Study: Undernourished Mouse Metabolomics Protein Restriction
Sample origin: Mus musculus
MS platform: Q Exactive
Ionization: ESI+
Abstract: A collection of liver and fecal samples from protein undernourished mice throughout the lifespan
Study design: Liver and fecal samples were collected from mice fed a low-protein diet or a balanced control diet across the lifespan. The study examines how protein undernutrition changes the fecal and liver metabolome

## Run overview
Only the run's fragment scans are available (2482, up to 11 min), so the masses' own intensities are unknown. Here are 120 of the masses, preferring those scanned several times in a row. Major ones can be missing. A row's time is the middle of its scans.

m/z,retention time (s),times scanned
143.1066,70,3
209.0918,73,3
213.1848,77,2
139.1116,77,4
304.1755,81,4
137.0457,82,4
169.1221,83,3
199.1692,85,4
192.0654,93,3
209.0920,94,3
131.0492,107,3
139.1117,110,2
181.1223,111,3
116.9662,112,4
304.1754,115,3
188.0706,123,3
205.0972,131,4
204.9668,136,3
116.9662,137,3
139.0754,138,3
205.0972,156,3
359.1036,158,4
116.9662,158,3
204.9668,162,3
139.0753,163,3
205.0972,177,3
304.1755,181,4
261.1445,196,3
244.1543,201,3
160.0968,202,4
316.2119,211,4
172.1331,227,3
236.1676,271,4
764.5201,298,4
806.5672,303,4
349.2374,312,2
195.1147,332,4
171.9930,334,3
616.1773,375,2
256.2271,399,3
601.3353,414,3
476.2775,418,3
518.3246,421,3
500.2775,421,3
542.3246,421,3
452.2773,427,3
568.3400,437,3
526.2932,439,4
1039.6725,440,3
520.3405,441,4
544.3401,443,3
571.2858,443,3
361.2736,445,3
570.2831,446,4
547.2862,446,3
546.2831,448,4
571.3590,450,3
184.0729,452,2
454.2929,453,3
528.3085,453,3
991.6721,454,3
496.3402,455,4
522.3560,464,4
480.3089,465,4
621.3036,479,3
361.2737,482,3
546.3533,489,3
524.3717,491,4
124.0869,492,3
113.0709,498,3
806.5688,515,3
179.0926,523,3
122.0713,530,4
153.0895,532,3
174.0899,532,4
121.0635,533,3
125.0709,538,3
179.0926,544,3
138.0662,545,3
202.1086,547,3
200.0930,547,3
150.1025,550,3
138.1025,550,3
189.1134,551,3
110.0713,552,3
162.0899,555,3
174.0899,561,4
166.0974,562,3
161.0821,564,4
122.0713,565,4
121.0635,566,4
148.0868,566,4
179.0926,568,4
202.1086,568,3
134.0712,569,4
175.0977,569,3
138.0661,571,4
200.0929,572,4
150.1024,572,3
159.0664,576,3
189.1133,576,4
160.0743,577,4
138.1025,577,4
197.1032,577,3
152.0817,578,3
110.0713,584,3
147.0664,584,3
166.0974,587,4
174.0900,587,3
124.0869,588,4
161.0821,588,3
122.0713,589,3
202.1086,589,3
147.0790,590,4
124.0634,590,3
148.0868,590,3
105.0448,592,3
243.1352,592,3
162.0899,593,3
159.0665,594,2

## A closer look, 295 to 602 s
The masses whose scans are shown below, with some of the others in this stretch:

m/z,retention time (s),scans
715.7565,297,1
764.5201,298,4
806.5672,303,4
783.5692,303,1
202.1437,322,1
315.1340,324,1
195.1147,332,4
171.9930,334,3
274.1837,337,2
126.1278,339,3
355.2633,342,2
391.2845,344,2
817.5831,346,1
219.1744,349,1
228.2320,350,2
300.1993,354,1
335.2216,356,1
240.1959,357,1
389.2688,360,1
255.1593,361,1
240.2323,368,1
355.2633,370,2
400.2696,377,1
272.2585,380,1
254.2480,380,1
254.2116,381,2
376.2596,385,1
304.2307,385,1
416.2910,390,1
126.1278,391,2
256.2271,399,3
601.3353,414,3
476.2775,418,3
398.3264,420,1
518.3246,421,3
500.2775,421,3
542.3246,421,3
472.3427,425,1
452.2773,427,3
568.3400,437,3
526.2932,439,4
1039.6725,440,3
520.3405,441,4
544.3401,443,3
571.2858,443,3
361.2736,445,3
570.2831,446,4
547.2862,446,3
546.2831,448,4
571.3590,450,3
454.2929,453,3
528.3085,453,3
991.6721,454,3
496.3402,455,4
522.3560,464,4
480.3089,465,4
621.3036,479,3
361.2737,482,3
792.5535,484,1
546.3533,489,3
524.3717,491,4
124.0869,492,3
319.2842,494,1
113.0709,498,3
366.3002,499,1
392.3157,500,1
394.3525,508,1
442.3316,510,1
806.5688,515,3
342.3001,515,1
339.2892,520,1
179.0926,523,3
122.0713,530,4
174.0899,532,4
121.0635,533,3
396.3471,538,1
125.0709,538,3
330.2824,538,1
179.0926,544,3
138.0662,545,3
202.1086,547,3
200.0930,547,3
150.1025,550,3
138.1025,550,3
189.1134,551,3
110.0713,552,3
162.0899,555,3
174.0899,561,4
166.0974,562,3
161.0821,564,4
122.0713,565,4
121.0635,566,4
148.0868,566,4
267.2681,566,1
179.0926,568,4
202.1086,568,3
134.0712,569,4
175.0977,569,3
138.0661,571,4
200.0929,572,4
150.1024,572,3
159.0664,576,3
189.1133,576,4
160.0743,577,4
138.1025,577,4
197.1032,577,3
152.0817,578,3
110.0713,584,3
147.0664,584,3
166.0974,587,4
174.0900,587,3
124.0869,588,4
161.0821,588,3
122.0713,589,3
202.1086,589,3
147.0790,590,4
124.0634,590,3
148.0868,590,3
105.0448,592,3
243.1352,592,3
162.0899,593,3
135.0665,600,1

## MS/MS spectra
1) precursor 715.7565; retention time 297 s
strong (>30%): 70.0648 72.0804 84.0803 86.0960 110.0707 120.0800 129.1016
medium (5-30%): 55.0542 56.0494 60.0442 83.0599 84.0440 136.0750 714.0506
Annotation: Candidate ion formulas, none certain: C47H95N4+ 0.09. By mass alone: 136.0750 C8H10NO+, 129.1016 C6H13N2O+, 110.0707 C5H8N3+, 86.0960 C5H12N+, 84.0803 C5H10N+, 84.0440 C4H6NO+, 83.0599 C4H7N2+, 72.0804 C4H10N+, 70.0648 C4H8N+, 60.0442 C2H6NO+, 56.0494 C3H6N+, 55.0542 C4H7+.

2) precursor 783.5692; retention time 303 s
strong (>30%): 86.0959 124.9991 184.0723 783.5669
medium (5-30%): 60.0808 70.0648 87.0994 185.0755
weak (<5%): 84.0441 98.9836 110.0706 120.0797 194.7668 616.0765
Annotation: By mass alone: 86.0959 C5H12N+, 70.0648 C4H8N+, 60.0808 C3H10N+.

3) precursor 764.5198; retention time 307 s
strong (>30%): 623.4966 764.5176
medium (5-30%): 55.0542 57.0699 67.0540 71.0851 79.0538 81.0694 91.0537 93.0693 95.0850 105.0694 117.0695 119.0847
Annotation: Composition C43H75NO8P+; not identified further. (p = 1.00). Likely class: Glycerophospholipids.
Peaks:
  764.5176: C43H75NO8P+ (precursor)
  119.0847: C9H11+
  117.0695: C9H9+
  105.0694: C8H9+
  95.0850: C7H11+
  93.0693: C7H9+
  91.0537: C7H7+
  81.0694: C6H9+
  79.0538: C6H7+
  71.0851: C5H11+
  67.0540: C5H7+
  57.0699: C4H9+
  55.0542: C4H7+

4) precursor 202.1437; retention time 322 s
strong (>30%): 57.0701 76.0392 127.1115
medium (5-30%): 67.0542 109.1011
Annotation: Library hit: Capryloylglycine; C10H19NO3; [M+H]+; O=C(O)CN=C(O)CCCCCCC. A positional isomer or stereoisomer could give the same spectrum. Belongs to Organic acids and derivatives > Carboxylic acids and derivatives.
Peaks:
  127.1115: C8H15O+ loss of C2H5NO2
  109.1011: C8H13+ loss of C2H7NO3
  76.0392: C2H6NO2+ loss of C8H14O
  67.0542: C5H7+ loss of C5H13NO3
  57.0701: C4H9+ loss of C6H11NO3

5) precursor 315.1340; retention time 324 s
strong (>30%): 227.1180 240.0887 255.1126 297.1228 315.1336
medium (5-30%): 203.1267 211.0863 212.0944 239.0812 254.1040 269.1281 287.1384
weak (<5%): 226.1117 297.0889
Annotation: [M+H]+ of C17H18N2O4; a weak lead is C=CC1=C(C)C(=O)NC1=Cc1[nH]c(C=O)c(CCC(=O)O)c1C or something close to it. (p = 0.51). Likely class: Tetrapyrroles and derivatives.
Peaks:
  315.1336: C17H19N2O4+ (precursor)
  297.1228: C17H17N2O3+ loss of H2O
  287.1384: C16H19N2O3+ loss of CO
  269.1281: C16H17N2O2+ loss of CH2O2
  255.1126: C15H15N2O2+ loss of C2H4O2
  240.0887: C14H12N2O2+•
  239.0812: C14H11N2O2+ loss of C3H8O2
  227.1180: C14H15N2O+ loss of C3H4O3
  212.0944: C13H12N2O+•
  211.0863: C13H11N2O+ loss of C4H8O3
Chance of each structure for C17H18N2O4 [M+H]+:
  22% C=CC1=C(C)C(=O)NC1=Cc1[nH]c(C=O)c(CCC(=O)O)c1C
  22% C=CC1=C(C)C(=Cc2[nH]c(C=O)c(CCC(=O)O)c2C)NC1=O
  56% not listed

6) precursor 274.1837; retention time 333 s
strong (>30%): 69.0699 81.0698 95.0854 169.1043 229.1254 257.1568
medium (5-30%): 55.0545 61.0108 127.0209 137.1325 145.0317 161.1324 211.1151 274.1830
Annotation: Composition C14H28NO2S+; not identified further. (p = 0.93).
Peaks:
  274.1830: C14H28NO2S+ (precursor)
  257.1568: C14H25O2S+ loss of NH3
  229.1254: C12H21O2S+ loss of C2H7N
  211.1151: C12H19OS+
  169.1043: C10H17S+ loss of C4H11NO2
  161.1324: C12H17+
  145.0317: C6H9O2S+ loss of C8H19N
  137.1325: C10H17+ loss of C4H11NO2S
  127.0209: C6H7OS+
  95.0854: C7H11+ loss of C7H17NO2S
  81.0698: C6H9+ loss of C8H19NO2S
  69.0699: C5H9+
  61.0108: C2H5S+
  55.0545: C4H7+

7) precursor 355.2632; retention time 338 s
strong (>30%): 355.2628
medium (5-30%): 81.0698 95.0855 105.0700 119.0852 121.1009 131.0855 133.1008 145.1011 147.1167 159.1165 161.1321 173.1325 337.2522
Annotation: Composition C24H35O2+; not identified further. (p = 1.00). Likely class: Steroids and steroid derivatives. May be an in-source fragment.
Peaks:
  355.2628: C24H35O2+ (precursor)
  337.2522: C24H33O+ loss of H2O
  173.1325: C13H17+ loss of C11H18O2
  161.1321: C12H17+ loss of C12H18O2
  159.1165: C12H15+ loss of C12H20O2
  147.1167: C11H15+
  145.1011: C11H13+
  133.1008: C10H13+
  131.0855: C10H11+
  121.1009: C9H13+
  119.0852: C9H11+
  105.0700: C8H9+
  95.0855: C7H11+
  81.0698: C6H9+

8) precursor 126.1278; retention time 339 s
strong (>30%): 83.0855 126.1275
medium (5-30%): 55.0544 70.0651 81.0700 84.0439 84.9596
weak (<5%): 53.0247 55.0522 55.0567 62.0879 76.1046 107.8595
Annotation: Composition C8H16N+; not identified further. (p = 1.00).
Peaks:
  126.1275: C8H16N+ (precursor)
  83.0855: C6H11+ loss of C2H5N
  81.0700: C6H9+ loss of C2H7N
  70.0651: C4H8N+ loss of C4H8
  55.0544: C4H7+ loss of C4H9N

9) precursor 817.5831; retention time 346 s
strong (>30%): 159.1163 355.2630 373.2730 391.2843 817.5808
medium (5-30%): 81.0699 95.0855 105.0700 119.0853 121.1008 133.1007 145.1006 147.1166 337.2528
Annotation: Composition C48H81O10+; not identified further. (p = 1.00).
Peaks:
  817.5808: C48H81O10+ (precursor)
  391.2843: C24H39O4+
  373.2730: C24H37O3+
  355.2630: C24H35O2+
  337.2528: C24H33O+
  159.1163: C12H15+
  147.1166: C11H15+
  145.1006: C11H13+
  133.1007: C10H13+
  121.1008: C9H13+
  119.0853: C9H11+
  105.0700: C8H9+
  95.0855: C7H11+
  81.0699: C6H9+

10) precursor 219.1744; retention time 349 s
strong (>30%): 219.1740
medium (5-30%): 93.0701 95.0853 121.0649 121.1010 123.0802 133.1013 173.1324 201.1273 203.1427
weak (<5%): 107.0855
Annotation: Composition C15H23O+; not identified further. (p = 1.00).
Peaks:
  219.1740: C15H23O+ (precursor)
  203.1427: C14H19O+ loss of CH4
  173.1324: C13H17+ loss of C2H6O
  133.1013: C10H13+ loss of C5H10O
  123.0802: C8H11O+ loss of C7H12
  121.1010: C9H13+ loss of C6H10O
  121.0649: C8H9O+ loss of C7H14
  107.0855: C8H11+ loss of C7H12O
  95.0853: C7H11+ loss of C8H12O
  93.0701: C7H9+ loss of C8H14O

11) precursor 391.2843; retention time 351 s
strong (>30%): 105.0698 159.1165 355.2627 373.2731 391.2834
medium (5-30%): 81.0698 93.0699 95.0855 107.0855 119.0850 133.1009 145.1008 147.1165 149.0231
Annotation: Likely formula C24H38O4 ([M+H]+, ion C24H39O4+). (p = 0.79). Likely class: Steroids and steroid derivatives.
Peaks:
  391.2834: C24H39O4+ (precursor)
  373.2731: C24H37O3+ loss of H2O
  355.2627: C24H35O2+ loss of 2 H2O
  159.1165: C12H15+
  149.0231: C8H5O3+
  147.1165: C11H15+
  145.1008: C11H13+
  133.1009: C10H13+
  119.0850: C9H11+
  107.0855: C8H11+
  105.0698: C8H9+
  95.0855: C7H11+
  93.0699: C7H9+
  81.0698: C6H9+
Chance of each structure for C24H38O4 [M+H]+:
  9% CC(CCC(=O)O)C1CCC2C3CC(=O)C4CC(O)CCC4(C)C3CCC12C
  5% 3beta,7beta-Dihydroxychol-5-en-24-oic Acid, CC(CCC(=O)O)C1CCC2C3C(O)C=C4CC(O)CCC4(C)C3CCC12C
  86% not listed

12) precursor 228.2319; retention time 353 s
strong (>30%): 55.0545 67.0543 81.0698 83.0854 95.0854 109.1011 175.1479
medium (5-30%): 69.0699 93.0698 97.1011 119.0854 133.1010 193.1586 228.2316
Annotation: Composition C14H30NO+; not identified further. (p = 0.97).
Peaks:
  228.2316: C14H30NO+ (precursor)
  109.1011: C8H13+
  97.1011: C7H13+ loss of C7H17NO
  95.0854: C7H11+
  93.0698: C7H9+
  83.0854: C6H11+ loss of C8H19NO
  81.0698: C6H9+
  69.0699: C5H9+ loss of C9H21NO
  67.0543: C5H7+
  55.0545: C4H7+ loss of C10H23NO

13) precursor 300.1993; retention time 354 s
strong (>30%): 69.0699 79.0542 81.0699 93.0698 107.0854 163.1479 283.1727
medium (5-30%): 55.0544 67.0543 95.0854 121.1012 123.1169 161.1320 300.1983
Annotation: Composition C16H30NO2S+; not identified further. (p = 0.93).
Peaks:
  300.1983: C16H30NO2S+ (precursor)
  283.1727: C16H27O2S+ loss of NH3
  163.1479: C12H19+ loss of C4H11NO2S
  161.1320: C12H17+
  123.1169: C9H15+ loss of C7H15NO2S
  121.1012: C9H13+ loss of C7H17NO2S
  107.0854: C8H11+ loss of C8H19NO2S
  95.0854: C7H11+
  93.0698: C7H9+
  81.0699: C6H9+
  79.0542: C6H7+
  69.0699: C5H9+
  67.0543: C5H7+
  55.0544: C4H7+

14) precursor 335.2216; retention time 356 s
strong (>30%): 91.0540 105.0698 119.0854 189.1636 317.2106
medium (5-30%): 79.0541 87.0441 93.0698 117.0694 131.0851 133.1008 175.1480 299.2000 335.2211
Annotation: Composition C20H31O4+; not identified further. (p = 1.00).
Peaks:
  335.2211: C20H31O4+ (precursor)
  317.2106: C20H29O3+ loss of H2O
  299.2000: C20H27O2+ loss of 2 H2O
  189.1636: C14H21+ loss of C6H10O4
  175.1480: C13H19+ loss of C7H12O4
  133.1008: C10H13+
  131.0851: C10H11+
  119.0854: C9H11+
  117.0694: C9H9+
  105.0698: C8H9+
  93.0698: C7H9+
  91.0540: C7H7+
  87.0441: C4H7O2+
  79.0541: C6H7+

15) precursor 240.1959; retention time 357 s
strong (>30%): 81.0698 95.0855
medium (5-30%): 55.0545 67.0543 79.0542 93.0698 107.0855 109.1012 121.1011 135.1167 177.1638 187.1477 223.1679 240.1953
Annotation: Composition C14H26NO2+; not identified further. (p = 0.99).
Peaks:
  240.1953: C14H26NO2+ (precursor)
  187.1477: C14H19+ loss of 2 H2O + NH3
  177.1638: C13H21+ loss of CH5NO2
  135.1167: C10H15+ loss of C4H11NO2
  121.1011: C9H13+ loss of C5H13NO2
  109.1012: C8H13+ loss of C6H13NO2
  107.0855: C8H11+ loss of C6H15NO2
  95.0855: C7H11+ loss of C7H15NO2
  93.0698: C7H9+ loss of C7H17NO2
  81.0698: C6H9+ loss of C8H17NO2
  79.0542: C6H7+ loss of C8H19NO2
  67.0543: C5H7+ loss of C9H19NO2
  55.0545: C4H7+ loss of C10H19NO2

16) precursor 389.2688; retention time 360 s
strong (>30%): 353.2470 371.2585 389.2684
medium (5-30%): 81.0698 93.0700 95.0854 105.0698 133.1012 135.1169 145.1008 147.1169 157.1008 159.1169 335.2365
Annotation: Composition C24H37O4+; not identified further. (p = 1.00). Likely class: Steroids and steroid derivatives.
Peaks:
  389.2684: C24H37O4+ (precursor)
  371.2585: C24H35O3+ loss of H2O
  353.2470: C24H33O2+ loss of 2 H2O
  335.2365: C24H31O+ loss of 3 H2O
  159.1169: C12H15+
  157.1008: C12H13+
  147.1169: C11H15+
  145.1008: C11H13+
  135.1169: C10H15+
  133.1012: C10H13+
  105.0698: C8H9+
  95.0854: C7H11+
  93.0700: C7H9+
  81.0698: C6H9+

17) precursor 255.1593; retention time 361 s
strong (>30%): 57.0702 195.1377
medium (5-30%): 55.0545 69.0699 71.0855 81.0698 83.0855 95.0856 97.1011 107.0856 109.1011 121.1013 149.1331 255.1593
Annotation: Composition C14H23O4+; not identified further. (p = 0.94).
Peaks:
  255.1593: C14H23O4+ (precursor)
  195.1377: C12H19O2+ loss of C2H4O2
  149.1331: C11H17+ loss of C3H6O4
  121.1013: C9H13+ loss of C5H10O4
  109.1011: C8H13+ loss of C6H10O4
  107.0856: C8H11+ loss of C6H12O4
  97.1011: C7H13+ loss of C7H10O4
  95.0856: C7H11+ loss of C7H12O4
  83.0855: C6H11+ loss of C8H12O4
  81.0698: C6H9+ loss of C8H14O4
  71.0855: C5H11+ loss of C9H12O4
  69.0699: C5H9+ loss of C9H14O4
  57.0702: C4H9+ loss of C10H14O4
  55.0545: C4H7+

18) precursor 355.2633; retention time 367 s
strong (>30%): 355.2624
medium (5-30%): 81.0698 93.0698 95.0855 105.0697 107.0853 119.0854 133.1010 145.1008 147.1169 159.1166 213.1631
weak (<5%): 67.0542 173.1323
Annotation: Composition C24H35O2+; not identified further. (p = 1.00).
Peaks:
  355.2624: C24H35O2+ (precursor)
  213.1631: C16H21+ loss of C8H14O2
  173.1323: C13H17+ loss of C11H18O2
  159.1166: C12H15+ loss of C12H20O2
  147.1169: C11H15+
  145.1008: C11H13+
  133.1010: C10H13+
  119.0854: C9H11+
  107.0853: C8H11+
  105.0697: C8H9+
  95.0855: C7H11+
  93.0698: C7H9+
  81.0698: C6H9+
  67.0542: C5H7+

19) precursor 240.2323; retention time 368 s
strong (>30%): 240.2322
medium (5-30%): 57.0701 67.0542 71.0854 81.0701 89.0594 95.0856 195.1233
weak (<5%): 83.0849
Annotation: Composition C15H30NO+; not identified further. (p = 1.00).
Peaks:
  240.2322: C15H30NO+ (precursor)
  95.0856: C7H11+ loss of C8H19NO
  83.0849: C6H11+ loss of C9H19NO
  81.0701: C6H9+ loss of C9H21NO
  71.0854: C5H11+ loss of C10H19NO
  67.0542: C5H7+ loss of C10H23NO
  57.0701: C4H9+ loss of C11H21NO

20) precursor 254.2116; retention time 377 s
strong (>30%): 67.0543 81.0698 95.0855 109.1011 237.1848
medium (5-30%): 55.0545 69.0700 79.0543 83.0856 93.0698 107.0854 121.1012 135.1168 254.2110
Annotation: Composition C15H28NO2+; not identified further. (p = 1.00).
Peaks:
  254.2110: C15H28NO2+ (precursor)
  237.1848: C15H25O2+ loss of NH3
  135.1168: C10H15+ loss of C5H13NO2
  121.1012: C9H13+ loss of C6H15NO2
  109.1011: C8H13+ loss of C7H15NO2
  107.0854: C8H11+ loss of C7H17NO2
  95.0855: C7H11+ loss of C8H17NO2
  93.0698: C7H9+ loss of C8H19NO2
  83.0856: C6H11+ loss of C9H17NO2
  81.0698: C6H9+ loss of C9H19NO2
  79.0543: C6H7+ loss of C9H21NO2
  69.0700: C5H9+ loss of C10H19NO2
  67.0543: C5H7+ loss of C10H21NO2
  55.0545: C4H7+ loss of C11H21NO2

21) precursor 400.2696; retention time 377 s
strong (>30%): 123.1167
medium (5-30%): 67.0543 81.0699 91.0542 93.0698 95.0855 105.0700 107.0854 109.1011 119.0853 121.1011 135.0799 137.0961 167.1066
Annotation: Likely formula C21H34O6 ([M+NH4]+, ion C21H38NO6+). (p = 0.98).
Peaks:
  167.1066: C10H15O2+
  137.0961: C9H13O+
  135.0799: C9H11O+
  123.1167: C9H15+
  121.1011: C9H13+
  119.0853: C9H11+
  109.1011: C8H13+
  107.0854: C8H11+
  105.0700: C8H9+
  95.0855: C7H11+
  93.0698: C7H9+
  91.0542: C7H7+
  81.0699: C6H9+
  67.0543: C5H7+

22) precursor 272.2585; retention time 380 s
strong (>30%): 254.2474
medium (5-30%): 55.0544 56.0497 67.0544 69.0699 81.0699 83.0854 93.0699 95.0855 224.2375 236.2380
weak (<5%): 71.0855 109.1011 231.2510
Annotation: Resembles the [M+H]+ spectrum of 1-(hydroxyamino)pentadecan-2-ol (CCCCCCCCCCCCCC(O)CNO, m/z 260.2584); the precursor differs by +C. (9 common, 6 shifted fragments) That gives C16H33NO2 ([M+H]+). Treat the relationship as a lead only.
Peaks:
  254.2474: C16H32NO+ loss of H2O
  224.2375: C15H30N+ loss of CH4O2
  109.1011: C8H13+
  95.0855: C7H11+
  93.0699: C7H9+
  83.0854: C6H11+ loss of C10H23NO2
  81.0699: C6H9+
  71.0855: C5H11+
  69.0699: C5H9+
  67.0544: C5H7+
  56.0497: C3H6N+
  55.0544: C4H7+

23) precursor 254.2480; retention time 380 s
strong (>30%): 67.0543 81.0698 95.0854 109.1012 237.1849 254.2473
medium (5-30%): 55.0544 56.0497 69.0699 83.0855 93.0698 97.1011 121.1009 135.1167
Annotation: Elutes with scan 22, and together they fit one molecule, C16H33NO2, as [M+H]+ there and [M+H-H2O]+ here. That would make the ion C16H32NO+.
Peaks:
  254.2473: C16H32NO+ (precursor)
  135.1167: C10H15+
  121.1009: C9H13+
  109.1012: C8H13+ loss of C8H19NO
  97.1011: C7H13+ loss of C9H19NO
  95.0854: C7H11+ loss of C9H21NO
  93.0698: C7H9+
  83.0855: C6H11+ loss of C10H21NO
  81.0698: C6H9+ loss of C10H23NO
  69.0699: C5H9+ loss of C11H23NO
  67.0543: C5H7+ loss of C11H25NO
  56.0497: C3H6N+ loss of C13H26O
  55.0544: C4H7+ loss of C12H25NO

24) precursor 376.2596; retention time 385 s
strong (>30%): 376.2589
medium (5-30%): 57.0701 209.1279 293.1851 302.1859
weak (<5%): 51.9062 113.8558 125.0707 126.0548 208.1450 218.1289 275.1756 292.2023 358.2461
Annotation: Composition C21H34N3O3+; not identified further. (p = 0.97). Likely class: Benzene and substituted derivatives.
Peaks:
  376.2589: C21H34N3O3+ (precursor)
  302.1859: C17H24N3O2+ loss of C4H10O
  293.1851: C16H25N2O3+ loss of C5H9N
  292.2023: C16H26N3O2+ loss of C5H8O
  275.1756: C16H23N2O2+ loss of C5H11NO
  218.1289: C12H16N3O+ loss of C9H18O2
  209.1279: C11H17N2O2+ loss of C10H17NO
  208.1450: C11H18N3O+ loss of C10H16O2
  126.0548: C6H8NO2+
  125.0707: C6H9N2O+
  57.0701: C4H9+

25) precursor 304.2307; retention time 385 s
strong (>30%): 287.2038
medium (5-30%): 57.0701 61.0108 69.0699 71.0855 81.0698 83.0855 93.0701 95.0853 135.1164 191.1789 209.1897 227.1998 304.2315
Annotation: Composition C16H34NO2S+; not identified further. (p = 0.92).
Peaks:
  304.2315: C16H34NO2S+ (precursor)
  287.2038: C16H31O2S+ loss of NH3
  227.1998: C14H27O2+ loss of C2H7NS
  209.1897: C14H25O+
  191.1789: C14H23+
  135.1164: C10H15+
  95.0853: C7H11+
  93.0701: C7H9+
  83.0855: C6H11+
  81.0698: C6H9+
  71.0855: C5H11+
  69.0699: C5H9+
  61.0108: C2H5S+
  57.0701: C4H9+

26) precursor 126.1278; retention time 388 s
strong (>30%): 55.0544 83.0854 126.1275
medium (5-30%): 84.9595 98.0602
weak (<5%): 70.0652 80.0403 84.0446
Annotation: Composition C8H16N+; not identified further. (p = 1.00).
Peaks:
  126.1275: C8H16N+ (precursor)
  83.0854: C6H11+ loss of C2H5N
  70.0652: C4H8N+ loss of C4H8
  55.0544: C4H7+ loss of C4H9N

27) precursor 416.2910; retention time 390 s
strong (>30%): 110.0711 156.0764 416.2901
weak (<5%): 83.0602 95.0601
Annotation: Likely formula C24H37N3O3 ([M+H]+, ion C24H38N3O3+). (p = 0.99).
Peaks:
  416.2901: C24H38N3O3+ (precursor)
  156.0764: C6H10N3O2+
  110.0711: C5H8N3+
  95.0601: C5H7N2+
  83.0602: C4H7N2+

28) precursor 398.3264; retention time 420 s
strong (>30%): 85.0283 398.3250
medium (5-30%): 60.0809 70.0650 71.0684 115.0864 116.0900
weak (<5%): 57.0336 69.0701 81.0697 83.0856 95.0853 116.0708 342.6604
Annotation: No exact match. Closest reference: CAR 16:0 ([M+H]+ 400.3421), shifted by -2.0157 (-H2). (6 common, 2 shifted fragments) Formula C23H43NO4, [M+H]+. The scaffold is a hypothesis.
Peaks:
  398.3250: C23H44NO4+ (precursor)
  95.0853: C7H11+
  85.0283: C4H5O2+
  83.0856: C6H11+
  81.0697: C6H9+
  69.0701: C5H9+
  60.0809: C3H10N+
  57.0336: C3H5O+

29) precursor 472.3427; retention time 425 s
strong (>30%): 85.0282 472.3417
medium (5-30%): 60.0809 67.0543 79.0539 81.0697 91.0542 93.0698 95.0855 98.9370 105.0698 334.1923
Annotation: Composition C29H46NO4+; not identified further. (p = 1.00). Likely class: Fatty Acyls.
Peaks:
  472.3417: C29H46NO4+ (precursor)
  105.0698: C8H9+
  95.0855: C7H11+
  93.0698: C7H9+
  91.0542: C7H7+
  85.0282: C4H5O2+
  81.0697: C6H9+
  79.0539: C6H7+
  67.0543: C5H7+
  60.0809: C3H10N+

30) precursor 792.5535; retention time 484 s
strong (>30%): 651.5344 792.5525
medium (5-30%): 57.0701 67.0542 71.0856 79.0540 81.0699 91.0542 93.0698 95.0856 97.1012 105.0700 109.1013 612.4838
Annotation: Composition C45H79NO8P+; not identified further. (p = 0.99). Likely class: Glycerophospholipids.
Peaks:
  792.5525: C45H79NO8P+ (precursor)
  651.5344: C43H71O4+ loss of C2H8NO4P
  109.1013: C8H13+
  105.0700: C8H9+
  97.1012: C7H13+
  95.0856: C7H11+
  93.0698: C7H9+
  91.0542: C7H7+
  81.0699: C6H9+
  79.0540: C6H7+
  71.0856: C5H11+
  67.0542: C5H7+
  57.0701: C4H9+

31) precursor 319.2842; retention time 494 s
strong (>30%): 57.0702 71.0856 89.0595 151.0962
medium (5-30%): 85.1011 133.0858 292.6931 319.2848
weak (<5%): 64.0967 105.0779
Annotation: C18H38O4, seen as [M+H]+. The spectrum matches Triethylene Glycol Monododecyl Ether, CCCCCCCCCCCCOCCOCCOCCO (MSI level 2). Chain, branch and double-bond positions are not determined.
Peaks:
  319.2848: C18H39O4+ (precursor)
  151.0962: C6H15O4+ loss of C12H24
  85.1011: C6H13+
  71.0856: C5H11+
  57.0702: C4H9+

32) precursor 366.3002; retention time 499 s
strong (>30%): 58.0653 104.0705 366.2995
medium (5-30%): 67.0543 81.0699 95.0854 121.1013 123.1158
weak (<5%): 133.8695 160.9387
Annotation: Likely formula C22H39NO3 ([M+H]+, ion C22H40NO3+). (p = 0.92).
Peaks:
  366.2995: C22H40NO3+ (precursor)
  123.1158: C9H15+
  121.1013: C9H13+
  104.0705: C4H10NO2+
  95.0854: C7H11+
  81.0699: C6H9+
  67.0543: C5H7+
  58.0653: C3H8N+

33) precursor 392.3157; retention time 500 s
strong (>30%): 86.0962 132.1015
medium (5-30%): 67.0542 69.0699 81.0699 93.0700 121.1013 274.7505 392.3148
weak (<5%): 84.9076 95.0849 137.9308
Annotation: Likely formula C24H41NO3 ([M+H]+, ion C24H42NO3+). (p = 0.95). Likely class: Carboxylic acids and derivatives.
Peaks:
  392.3148: C24H42NO3+ (precursor)
  132.1015: C6H14NO2+
  121.1013: C9H13+
  95.0849: C7H11+
  93.0700: C7H9+
  86.0962: C5H12N+
  81.0699: C6H9+
  69.0699: C5H9+
  67.0542: C5H7+

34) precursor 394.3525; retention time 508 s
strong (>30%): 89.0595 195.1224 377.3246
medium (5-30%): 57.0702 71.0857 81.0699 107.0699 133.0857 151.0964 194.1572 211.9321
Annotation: Likely formula C21H44O5 ([M+NH4]+, ion C21H48NO5+). (p = 0.96).
Peaks:
  377.3246: C21H45O5+ loss of NH3
  195.1224: C8H19O5+ loss of C13H29N
  151.0964: C6H15O4+
  107.0699: C4H11O3+
  81.0699: C6H9+
  71.0857: C5H11+
  57.0702: C4H9+

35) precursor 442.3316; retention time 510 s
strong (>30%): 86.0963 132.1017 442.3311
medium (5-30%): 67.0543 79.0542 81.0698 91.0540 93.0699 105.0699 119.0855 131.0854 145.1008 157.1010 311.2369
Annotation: Likely formula C28H43NO3 ([M+H]+, ion C28H44NO3+). (p = 0.94). Likely class: Carboxylic acids and derivatives.
Peaks:
  442.3311: C28H44NO3+ (precursor)
  311.2369: C22H31O+ loss of C6H13NO2
  157.1010: C12H13+
  145.1008: C11H13+
  132.1017: C6H14NO2+
  131.0854: C10H11+
  119.0855: C9H11+
  105.0699: C8H9+
  93.0699: C7H9+
  91.0540: C7H7+
  86.0963: C5H12N+
  81.0698: C6H9+
  79.0542: C6H7+
  67.0543: C5H7+

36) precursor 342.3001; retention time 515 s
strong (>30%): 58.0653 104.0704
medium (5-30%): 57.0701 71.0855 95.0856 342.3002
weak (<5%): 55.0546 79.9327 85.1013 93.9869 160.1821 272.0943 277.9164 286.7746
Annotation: Likely formula C20H39NO3 ([M+H]+, ion C20H40NO3+). (p = 0.84). Likely class: Carboxylic acids and derivatives.
Peaks:
  342.3002: C20H40NO3+ (precursor)
  104.0704: C4H10NO2+
  95.0856: C7H11+
  71.0855: C5H11+
  58.0653: C3H8N+
  57.0701: C4H9+

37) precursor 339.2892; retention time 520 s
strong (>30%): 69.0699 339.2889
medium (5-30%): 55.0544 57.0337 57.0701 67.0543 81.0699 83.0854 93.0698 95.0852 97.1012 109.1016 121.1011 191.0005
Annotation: Likely formula C21H40O4 ([M+H-H2O]+, ion C21H39O3+). (p = 0.95). Likely class: Glycerolipids.
Peaks:
  339.2889: C21H39O3+ (precursor)
  121.1011: C9H13+
  109.1016: C8H13+
  97.1012: C7H13+
  95.0852: C7H11+
  93.0698: C7H9+
  83.0854: C6H11+
  81.0699: C6H9+
  69.0699: C5H9+
  67.0543: C5H7+
  57.0701: C4H9+
  57.0337: C3H5O+
  55.0544: C4H7+

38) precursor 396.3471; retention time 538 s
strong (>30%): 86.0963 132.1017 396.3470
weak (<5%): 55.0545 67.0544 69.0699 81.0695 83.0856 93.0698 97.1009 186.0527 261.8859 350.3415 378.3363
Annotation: C24H45NO3, seen as [M+H]+: FA 18:1 amide of leucine.
Peaks:
  396.3470: C24H46NO3+ (precursor)
  132.1017: C6H14NO2+
  97.1009: C7H13+
  93.0698: C7H9+
  86.0963: C5H12N+
  83.0856: C6H11+
  81.0695: C6H9+
  69.0699: C5H9+
  67.0544: C5H7+
  55.0545: C4H7+

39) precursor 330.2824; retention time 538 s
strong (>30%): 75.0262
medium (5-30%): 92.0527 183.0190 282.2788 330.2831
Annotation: Likely formula C19H39NOS ([M+H]+, ion C19H40NOS+). (p = 0.97).
Peaks:
  330.2831: C19H40NOS+ (precursor)
  282.2788: C18H36NO+ loss of CH4S
  92.0527: C3H10NS+
  75.0262: C3H7S+

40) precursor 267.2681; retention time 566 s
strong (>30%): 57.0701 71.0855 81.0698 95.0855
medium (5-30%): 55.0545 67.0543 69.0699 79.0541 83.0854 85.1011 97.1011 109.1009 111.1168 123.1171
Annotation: Composition C18H35O+; not identified further. (p = 1.00). Likely class: Fatty Acyls.
Peaks:
  123.1171: C9H15+ loss of C9H20O
  111.1168: C8H15+ loss of C10H20O
  109.1009: C8H13+ loss of C10H22O
  97.1011: C7H13+ loss of C11H22O
  95.0855: C7H11+ loss of C11H24O
  85.1011: C6H13+ loss of C12H22O
  83.0854: C6H11+ loss of C12H24O
  81.0698: C6H9+ loss of C12H26O
  79.0541: C6H7+
  71.0855: C5H11+ loss of C13H24O
  69.0699: C5H9+ loss of C13H26O
  67.0543: C5H7+
  57.0701: C4H9+
  55.0545: C4H7+

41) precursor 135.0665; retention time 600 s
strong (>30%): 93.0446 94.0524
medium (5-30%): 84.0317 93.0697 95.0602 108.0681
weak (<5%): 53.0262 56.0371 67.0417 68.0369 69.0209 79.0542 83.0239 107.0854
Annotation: Likely formula C6H6N4 ([M+H]+, ion C6H7N4+). (p = 0.86).
Peaks:
  95.0602: C5H7N2+ loss of CN2
  94.0524: C5H6N2+•
  93.0446: C5H5N2+ loss of CH2N2

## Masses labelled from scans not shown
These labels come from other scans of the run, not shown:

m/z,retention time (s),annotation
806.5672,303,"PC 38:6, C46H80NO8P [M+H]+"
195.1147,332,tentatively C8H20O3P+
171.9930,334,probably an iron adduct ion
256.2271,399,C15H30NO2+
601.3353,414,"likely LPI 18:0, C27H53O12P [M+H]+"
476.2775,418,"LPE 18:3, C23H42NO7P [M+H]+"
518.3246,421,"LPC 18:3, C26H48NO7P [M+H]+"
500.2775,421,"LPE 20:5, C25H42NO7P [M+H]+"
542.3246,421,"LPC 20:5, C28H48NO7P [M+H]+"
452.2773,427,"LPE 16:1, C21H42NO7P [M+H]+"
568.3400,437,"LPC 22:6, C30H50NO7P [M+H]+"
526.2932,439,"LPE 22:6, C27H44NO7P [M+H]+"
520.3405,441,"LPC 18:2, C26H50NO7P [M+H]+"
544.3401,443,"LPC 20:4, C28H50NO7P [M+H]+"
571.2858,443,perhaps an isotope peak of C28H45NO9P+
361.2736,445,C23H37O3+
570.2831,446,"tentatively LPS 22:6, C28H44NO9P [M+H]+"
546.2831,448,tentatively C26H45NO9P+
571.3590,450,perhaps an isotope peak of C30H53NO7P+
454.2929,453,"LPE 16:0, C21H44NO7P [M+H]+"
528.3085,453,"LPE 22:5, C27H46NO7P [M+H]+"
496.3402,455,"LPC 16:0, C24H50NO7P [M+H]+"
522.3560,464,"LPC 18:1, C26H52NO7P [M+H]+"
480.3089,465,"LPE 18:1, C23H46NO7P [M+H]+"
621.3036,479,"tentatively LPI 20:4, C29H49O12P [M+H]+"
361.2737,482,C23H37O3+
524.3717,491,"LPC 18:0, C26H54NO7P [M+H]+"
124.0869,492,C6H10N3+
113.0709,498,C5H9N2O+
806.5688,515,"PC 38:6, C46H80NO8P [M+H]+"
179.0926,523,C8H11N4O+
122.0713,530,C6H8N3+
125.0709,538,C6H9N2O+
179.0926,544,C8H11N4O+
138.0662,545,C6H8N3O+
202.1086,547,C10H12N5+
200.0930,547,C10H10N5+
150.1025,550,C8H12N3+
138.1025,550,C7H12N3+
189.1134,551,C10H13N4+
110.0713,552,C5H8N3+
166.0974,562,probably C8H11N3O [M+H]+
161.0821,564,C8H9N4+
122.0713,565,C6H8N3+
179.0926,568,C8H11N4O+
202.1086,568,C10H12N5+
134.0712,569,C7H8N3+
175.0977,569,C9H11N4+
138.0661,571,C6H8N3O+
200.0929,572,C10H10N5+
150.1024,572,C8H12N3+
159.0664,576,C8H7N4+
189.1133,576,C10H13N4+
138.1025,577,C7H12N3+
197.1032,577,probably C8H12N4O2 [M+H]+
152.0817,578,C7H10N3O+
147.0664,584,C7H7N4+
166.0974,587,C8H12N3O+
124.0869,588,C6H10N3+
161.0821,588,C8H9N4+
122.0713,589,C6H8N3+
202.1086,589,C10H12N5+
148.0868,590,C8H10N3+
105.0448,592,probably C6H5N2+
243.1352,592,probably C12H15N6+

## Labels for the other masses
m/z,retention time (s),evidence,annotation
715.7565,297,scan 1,not assigned
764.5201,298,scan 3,C43H75NO8P+
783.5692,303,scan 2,not assigned
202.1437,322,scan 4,"putatively Capryloylglycine, C10H19NO3 [M+H]+"
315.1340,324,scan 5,"tentatively C=CC1=C(C)C(=O)NC1=Cc1[nH]c(C=O)c(CCC(=O)O)c1C or an isomer, C17H18N2O4 [M+H]+"
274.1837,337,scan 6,C14H28NO2S+
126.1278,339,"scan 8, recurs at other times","C8H16N+ (perhaps background, or a peak's tail)"
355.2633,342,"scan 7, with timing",probably [M+H-2H2O]+ of the molecule that gives 391.2845 (C24H38O4)
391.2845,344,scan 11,probably C24H38O4 [M+H]+
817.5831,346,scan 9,C48H81O10+
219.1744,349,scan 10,C15H23O+
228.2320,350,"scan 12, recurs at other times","C14H30NO+ (perhaps background, or a peak's tail)"
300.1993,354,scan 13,C16H30NO2S+
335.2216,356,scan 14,C20H31O4+
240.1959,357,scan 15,C14H26NO2+
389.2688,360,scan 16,C24H37O4+
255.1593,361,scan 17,C14H23O4+
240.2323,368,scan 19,C15H30NO+
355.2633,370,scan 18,C24H35O2+
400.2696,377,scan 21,probably C21H34O6 [M+NH4]+
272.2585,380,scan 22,probably C16H33NO2 [M+H]+
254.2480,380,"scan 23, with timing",probably [M+H-H2O]+ of the molecule that gives 272.2585 (C16H33NO2)
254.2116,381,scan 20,C15H28NO2+
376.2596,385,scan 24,C21H34N3O3+
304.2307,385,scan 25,C16H34NO2S+
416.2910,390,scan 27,probably C24H37N3O3 [M+H]+
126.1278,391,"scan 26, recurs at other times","C8H16N+ (perhaps background, or a peak's tail)"
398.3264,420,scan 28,probably C23H43NO4 [M+H]+
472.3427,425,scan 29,C29H46NO4+
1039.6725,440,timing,probably [2M+H]+ of the molecule that gives 520.3405 (LPC 18:2)
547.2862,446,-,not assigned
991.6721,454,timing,probably [2M+H]+ of the molecule that gives 496.3402 (LPC 16:0)
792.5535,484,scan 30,C45H79NO8P+
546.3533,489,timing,probably [M+Na]+ of the molecule that gives 524.3717 (LPC 18:0)
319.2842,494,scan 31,"putatively Triethylene Glycol Monododecyl Ether or an isomer, C18H38O4 [M+H]+, usually a lab contaminant"
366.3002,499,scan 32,probably C22H39NO3 [M+H]+
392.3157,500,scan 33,probably C24H41NO3 [M+H]+
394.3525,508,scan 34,probably C21H44O5 [M+NH4]+
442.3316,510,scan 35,probably C28H43NO3 [M+H]+
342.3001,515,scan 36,probably C20H39NO3 [M+H]+
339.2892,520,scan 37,probably C21H40O4 [M+H-H2O]+
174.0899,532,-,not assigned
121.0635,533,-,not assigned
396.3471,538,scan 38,"putatively FA 18:1 amide of leucine, C24H45NO3 [M+H]+"
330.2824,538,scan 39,probably C19H39NOS [M+H]+
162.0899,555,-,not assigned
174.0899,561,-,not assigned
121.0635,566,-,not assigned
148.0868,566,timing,probably [M+H-H2O]+ of the molecule that gives 166.0974 (C8H11N3O)
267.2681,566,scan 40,C18H35O+
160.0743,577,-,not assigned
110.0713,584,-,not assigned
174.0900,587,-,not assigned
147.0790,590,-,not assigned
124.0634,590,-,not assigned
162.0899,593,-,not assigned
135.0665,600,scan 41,probably C6H6N4 [M+H]+

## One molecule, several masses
- At 344 s, 2 masses probably come from one molecule, C24H38O4: 391.2845 [M+H]+ and 355.2633 [M+H-2H2O]+.
- At 380 s, 2 masses probably come from one molecule, C16H33NO2: 272.2585 [M+H]+ and 254.2480 [M+H-H2O]+.
- At 441 s, 2 masses probably come from one molecule, LPC 18:2 (C26H50NO7P): 520.3405 [M+H]+ and 1039.6725 [2M+H]+.
- At 455 s, 2 masses probably come from one molecule, LPC 16:0 (C24H50NO7P): 496.3402 [M+H]+ and 991.6721 [2M+H]+.
- At 491 s, 2 masses probably come from one molecule, LPC 18:0 (C26H54NO7P): 524.3717 [M+H]+ and 546.3533 [M+Na]+.
- At 562 s, 2 masses probably come from one molecule, C8H11N3O: 166.0974 [M+H]+ and 148.0868 [M+H-H2O]+.